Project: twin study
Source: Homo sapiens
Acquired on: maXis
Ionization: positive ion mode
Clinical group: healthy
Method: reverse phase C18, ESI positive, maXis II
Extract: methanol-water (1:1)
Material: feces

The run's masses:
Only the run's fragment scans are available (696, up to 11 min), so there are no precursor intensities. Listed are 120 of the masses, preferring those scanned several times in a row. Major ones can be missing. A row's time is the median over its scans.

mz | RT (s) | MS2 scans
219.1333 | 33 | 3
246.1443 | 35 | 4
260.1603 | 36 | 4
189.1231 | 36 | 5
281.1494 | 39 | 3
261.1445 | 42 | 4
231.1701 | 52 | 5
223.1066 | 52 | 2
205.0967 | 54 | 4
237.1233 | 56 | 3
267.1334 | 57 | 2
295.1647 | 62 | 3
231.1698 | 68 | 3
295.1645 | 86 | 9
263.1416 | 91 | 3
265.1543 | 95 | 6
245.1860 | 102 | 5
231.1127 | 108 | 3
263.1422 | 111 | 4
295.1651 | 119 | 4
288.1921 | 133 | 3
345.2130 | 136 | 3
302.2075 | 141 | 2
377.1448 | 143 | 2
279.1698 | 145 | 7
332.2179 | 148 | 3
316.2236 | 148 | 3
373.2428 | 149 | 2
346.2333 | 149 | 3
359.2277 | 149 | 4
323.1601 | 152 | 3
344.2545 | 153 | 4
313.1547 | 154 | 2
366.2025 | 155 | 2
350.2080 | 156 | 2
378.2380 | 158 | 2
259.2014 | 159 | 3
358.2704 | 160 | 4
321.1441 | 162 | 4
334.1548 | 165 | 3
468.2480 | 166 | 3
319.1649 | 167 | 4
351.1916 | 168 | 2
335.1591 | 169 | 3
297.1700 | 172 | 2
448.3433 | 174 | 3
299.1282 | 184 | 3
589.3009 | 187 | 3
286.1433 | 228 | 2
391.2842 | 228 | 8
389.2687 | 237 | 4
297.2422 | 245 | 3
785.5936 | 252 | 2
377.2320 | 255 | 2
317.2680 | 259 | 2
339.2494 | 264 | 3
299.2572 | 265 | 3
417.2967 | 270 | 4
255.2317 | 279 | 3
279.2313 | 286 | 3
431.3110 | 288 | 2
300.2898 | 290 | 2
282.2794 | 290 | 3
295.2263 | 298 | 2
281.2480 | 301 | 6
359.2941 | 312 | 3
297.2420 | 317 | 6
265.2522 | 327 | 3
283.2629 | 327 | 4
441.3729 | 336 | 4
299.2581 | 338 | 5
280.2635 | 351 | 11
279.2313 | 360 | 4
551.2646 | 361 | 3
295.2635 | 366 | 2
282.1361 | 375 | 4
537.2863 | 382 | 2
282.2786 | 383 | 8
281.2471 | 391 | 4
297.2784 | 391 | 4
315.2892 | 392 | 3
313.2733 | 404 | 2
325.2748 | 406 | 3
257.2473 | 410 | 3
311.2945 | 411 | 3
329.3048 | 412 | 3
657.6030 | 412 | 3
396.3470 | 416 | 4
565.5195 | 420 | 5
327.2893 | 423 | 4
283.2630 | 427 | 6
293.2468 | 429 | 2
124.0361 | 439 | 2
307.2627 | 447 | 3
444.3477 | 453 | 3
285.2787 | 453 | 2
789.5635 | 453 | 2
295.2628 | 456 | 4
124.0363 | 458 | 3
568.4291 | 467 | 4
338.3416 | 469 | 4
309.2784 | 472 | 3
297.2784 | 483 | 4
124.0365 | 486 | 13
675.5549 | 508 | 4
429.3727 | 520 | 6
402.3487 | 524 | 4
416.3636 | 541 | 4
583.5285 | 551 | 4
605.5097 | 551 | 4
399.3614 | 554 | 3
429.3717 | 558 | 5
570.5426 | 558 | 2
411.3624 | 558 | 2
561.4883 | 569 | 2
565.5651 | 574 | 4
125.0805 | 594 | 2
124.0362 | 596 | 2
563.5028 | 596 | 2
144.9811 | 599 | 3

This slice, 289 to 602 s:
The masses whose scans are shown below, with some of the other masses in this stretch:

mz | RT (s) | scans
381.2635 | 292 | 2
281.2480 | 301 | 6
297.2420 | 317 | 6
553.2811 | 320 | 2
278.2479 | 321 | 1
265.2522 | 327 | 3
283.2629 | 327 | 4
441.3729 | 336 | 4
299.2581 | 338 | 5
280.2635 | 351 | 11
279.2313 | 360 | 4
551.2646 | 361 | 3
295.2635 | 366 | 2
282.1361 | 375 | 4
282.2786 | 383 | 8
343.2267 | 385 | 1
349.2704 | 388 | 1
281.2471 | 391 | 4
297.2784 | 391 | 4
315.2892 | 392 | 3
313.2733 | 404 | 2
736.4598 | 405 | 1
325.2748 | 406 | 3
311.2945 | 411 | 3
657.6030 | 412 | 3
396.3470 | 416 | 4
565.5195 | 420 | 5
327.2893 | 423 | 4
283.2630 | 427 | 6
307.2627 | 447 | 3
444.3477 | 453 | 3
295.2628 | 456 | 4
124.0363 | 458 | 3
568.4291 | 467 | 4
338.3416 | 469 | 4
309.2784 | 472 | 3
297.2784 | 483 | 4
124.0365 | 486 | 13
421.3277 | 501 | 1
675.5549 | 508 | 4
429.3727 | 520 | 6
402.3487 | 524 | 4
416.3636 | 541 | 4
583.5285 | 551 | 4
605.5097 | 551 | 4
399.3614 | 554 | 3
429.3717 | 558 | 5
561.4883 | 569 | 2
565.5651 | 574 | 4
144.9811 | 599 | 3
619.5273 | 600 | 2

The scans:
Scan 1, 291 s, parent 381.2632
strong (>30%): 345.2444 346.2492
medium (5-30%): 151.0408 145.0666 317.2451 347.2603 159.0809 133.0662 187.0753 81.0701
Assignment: Composition C22H37O5+; not identified further.

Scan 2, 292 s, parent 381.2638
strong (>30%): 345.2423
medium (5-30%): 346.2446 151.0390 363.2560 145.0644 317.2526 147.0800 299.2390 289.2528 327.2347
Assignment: Composition C22H37O5+; not identified further. Estimated probability 1.00. Class: Fatty Acyls.
Fragment ions: 145.0644: C10H9O+; 147.0800: C10H11O+; 151.0390: C8H7O3+; 289.2528: C20H33O+ loss of C2H4O4; 345.2423: C22H33O3+ loss of 2 H2O

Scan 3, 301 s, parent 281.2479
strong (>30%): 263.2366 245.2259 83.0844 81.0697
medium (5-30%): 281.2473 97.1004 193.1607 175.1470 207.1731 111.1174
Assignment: Composition C18H33O2+; not identified further. Estimated probability 1.00. Class: Fatty Acyls.
Fragment ions: 81.0697: C6H9+; 83.0844: C6H11+; 97.1004: C7H13+; 111.1174: C8H15+; 207.1731: C14H23O+ loss of C4H10O; 245.2259: C18H29+ loss of 2 H2O; 263.2366: C18H31O+ loss of H2O; 281.2473: C18H33O2+ precursor

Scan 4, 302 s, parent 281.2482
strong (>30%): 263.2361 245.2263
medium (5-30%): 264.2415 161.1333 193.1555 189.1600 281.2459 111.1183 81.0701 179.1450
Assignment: Composition C18H33O2+; not identified further. Estimated probability 0.96.
Fragment ions: 81.0701: C6H9+; 245.2263: C18H29+ loss of 2 H2O; 263.2361: C18H31O+ loss of H2O; 281.2459: C18H33O2+ precursor

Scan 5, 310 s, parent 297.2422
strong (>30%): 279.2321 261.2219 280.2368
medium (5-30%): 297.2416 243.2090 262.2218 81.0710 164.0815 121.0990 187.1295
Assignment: Composition C18H33O3+; not identified further. Estimated probability 1.00.
Fragment ions: 243.2090: C18H27+ loss of 3 H2O; 261.2219: C18H29O+ loss of 2 H2O; 279.2321: C18H31O2+ loss of H2O; 297.2416: C18H33O3+ precursor

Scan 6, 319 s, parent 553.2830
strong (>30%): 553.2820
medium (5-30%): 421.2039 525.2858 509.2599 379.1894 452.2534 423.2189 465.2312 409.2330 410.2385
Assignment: Best formula C28H34F2N8O2 as [M+H]+; not identified further.
Fragment ions: 379.1894: C25H23N4+; 410.2385: C25H30F2N3+; 421.2039: C24H26FN4O2+; 452.2534: C27H30N7+; 465.2312: C24H27F2N8+ loss of C4H8O2; 525.2858: C27H35F2N8O+ loss of CO; 553.2820: C28H35F2N8O2+ precursor

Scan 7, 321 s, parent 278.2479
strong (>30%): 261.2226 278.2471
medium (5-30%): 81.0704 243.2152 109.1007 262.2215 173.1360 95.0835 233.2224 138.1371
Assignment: Best ion formula, uncertain: C18H32NO+.

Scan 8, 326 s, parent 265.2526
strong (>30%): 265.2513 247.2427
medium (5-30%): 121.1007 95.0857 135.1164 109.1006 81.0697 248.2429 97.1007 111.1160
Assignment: Composition C18H33O+; not identified further. Estimated probability 1.00.
Fragment ions: 81.0697: C6H9+; 95.0857: C7H11+; 97.1007: C7H13+; 109.1006: C8H13+; 111.1160: C8H15+; 121.1007: C9H13+; 135.1164: C10H15+; 247.2427: C18H31+ loss of H2O; 265.2513: C18H33O+ precursor

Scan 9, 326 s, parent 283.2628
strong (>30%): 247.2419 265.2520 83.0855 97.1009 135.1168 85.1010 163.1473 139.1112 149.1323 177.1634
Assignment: Composition C18H35O2+; not identified further. Estimated probability 1.00.
Fragment ions: 83.0855: C6H11+; 85.1010: C6H13+; 97.1009: C7H13+; 135.1168: C10H15+; 139.1112: C9H15O+; 149.1323: C11H17+; 247.2419: C18H31+ loss of 2 H2O; 265.2520: C18H33O+ loss of H2O

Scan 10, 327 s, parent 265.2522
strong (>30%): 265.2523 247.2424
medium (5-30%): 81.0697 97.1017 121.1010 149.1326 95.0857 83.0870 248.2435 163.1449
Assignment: Composition C18H33O+; not identified further. Estimated probability 1.00. Class: Fatty Acyls.
Fragment ions: 81.0697: C6H9+; 95.0857: C7H11+; 97.1017: C7H13+; 121.1010: C9H13+; 149.1326: C11H17+; 247.2424: C18H31+ loss of H2O; 265.2523: C18H33O+ precursor

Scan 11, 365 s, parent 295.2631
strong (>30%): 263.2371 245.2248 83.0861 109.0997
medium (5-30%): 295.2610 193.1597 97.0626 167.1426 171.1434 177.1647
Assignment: C19H35O2+; most likely C19H34O2 as [M+H]+. No structure assigned.

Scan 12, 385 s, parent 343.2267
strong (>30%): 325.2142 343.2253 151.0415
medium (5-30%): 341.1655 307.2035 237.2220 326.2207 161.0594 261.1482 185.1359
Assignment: C22H31O3+; most likely C22H30O3 as [M+H]+. No structure assigned.

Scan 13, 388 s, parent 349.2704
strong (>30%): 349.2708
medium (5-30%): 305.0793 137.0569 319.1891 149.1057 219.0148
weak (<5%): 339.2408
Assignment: Composition C20H38NaO3+; not identified further. This ion alone may not settle the call.

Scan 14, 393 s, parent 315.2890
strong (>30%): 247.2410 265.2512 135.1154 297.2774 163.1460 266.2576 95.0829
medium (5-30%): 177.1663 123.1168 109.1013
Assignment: Composition C19H39O3+; not identified further. This ion alone may not settle the call.

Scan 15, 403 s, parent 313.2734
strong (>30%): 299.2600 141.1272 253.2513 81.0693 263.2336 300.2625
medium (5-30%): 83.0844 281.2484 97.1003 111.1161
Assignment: Composition C19H37O3+; not identified further. A better scan would help confirm this.

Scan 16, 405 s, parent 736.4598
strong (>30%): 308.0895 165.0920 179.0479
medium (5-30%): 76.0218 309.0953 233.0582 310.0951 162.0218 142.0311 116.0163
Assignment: C39H66N3O8S+; most likely C39H65N3O8S as [M+H]+. No structure assigned. A better scan would help confirm this. Estimated probability 0.72.
Fragment ions: 76.0218: C2H6NS+; 116.0163: C4H6NOS+; 142.0311: C6H8NOS+; 162.0218: C5H8NO3S+

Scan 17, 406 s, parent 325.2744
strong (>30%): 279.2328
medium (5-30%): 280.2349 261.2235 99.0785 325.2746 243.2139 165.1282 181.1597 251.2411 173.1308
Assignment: Composition C20H37O3+; not identified further. A better scan would help confirm this.

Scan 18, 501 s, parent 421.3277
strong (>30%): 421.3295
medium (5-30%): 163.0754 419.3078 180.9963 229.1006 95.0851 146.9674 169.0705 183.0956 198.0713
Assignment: Best ion formula, uncertain: C24H46NaO4+. This ion alone may not settle the call.

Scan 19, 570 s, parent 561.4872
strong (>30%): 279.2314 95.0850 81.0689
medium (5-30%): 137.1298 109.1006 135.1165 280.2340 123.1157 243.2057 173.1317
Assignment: Best ion formula, uncertain: C36H65O4+. Estimated probability 0.88.
Fragment ions: 81.0689: C6H9+; 95.0850: C7H11+; 109.1006: C8H13+; 123.1157: C9H15+; 135.1165: C10H15+; 173.1317: C13H17+; 279.2314: C18H31O2+

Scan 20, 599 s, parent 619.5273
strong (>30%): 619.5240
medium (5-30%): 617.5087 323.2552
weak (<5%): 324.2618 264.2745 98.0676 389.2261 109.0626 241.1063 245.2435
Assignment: No confident match or formula.

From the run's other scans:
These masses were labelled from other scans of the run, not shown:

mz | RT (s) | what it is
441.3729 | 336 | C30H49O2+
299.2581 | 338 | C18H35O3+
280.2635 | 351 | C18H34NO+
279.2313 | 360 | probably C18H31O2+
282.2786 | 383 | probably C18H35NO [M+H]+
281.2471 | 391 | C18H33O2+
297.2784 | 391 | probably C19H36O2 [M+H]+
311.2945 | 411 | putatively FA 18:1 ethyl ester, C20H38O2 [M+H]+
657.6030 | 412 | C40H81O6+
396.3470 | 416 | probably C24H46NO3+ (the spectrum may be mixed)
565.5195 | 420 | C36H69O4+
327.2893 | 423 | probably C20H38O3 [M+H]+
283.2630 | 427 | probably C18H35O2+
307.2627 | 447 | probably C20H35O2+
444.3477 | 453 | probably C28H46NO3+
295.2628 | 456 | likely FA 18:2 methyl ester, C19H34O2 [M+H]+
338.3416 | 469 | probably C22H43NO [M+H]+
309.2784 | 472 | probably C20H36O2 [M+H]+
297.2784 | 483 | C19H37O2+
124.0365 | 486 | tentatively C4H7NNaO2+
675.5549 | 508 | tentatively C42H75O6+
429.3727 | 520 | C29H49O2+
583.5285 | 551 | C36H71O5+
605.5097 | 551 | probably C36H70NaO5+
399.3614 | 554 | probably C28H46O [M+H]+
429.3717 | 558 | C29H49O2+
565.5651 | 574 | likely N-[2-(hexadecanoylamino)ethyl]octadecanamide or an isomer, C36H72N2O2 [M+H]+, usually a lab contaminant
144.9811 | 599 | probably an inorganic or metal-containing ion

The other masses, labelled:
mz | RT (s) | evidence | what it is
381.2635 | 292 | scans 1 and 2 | probably C22H37O5+
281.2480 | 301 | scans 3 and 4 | C18H33O2+
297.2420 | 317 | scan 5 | C18H33O3+
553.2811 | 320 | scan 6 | probably C28H34F2N8O2 [M+H]+
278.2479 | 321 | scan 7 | tentatively C18H32NO+
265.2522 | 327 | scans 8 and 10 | C18H33O+
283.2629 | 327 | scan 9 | C18H35O2+
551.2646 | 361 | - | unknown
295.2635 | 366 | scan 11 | probably C19H34O2 [M+H]+
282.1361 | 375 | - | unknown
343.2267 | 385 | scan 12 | probably C22H30O3 [M+H]+
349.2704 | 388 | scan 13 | probably C20H38NaO3+
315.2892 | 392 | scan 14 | probably C19H39O3+
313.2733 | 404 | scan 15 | probably C19H37O3+
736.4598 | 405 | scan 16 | probably C39H65N3O8S [M+H]+
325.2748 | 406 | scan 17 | probably C20H37O3+
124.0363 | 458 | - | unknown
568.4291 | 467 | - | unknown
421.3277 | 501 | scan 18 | tentatively C24H46NaO4+
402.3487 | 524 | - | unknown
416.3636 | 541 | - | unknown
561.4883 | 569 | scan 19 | tentatively C36H65O4+
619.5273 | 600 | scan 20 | unknown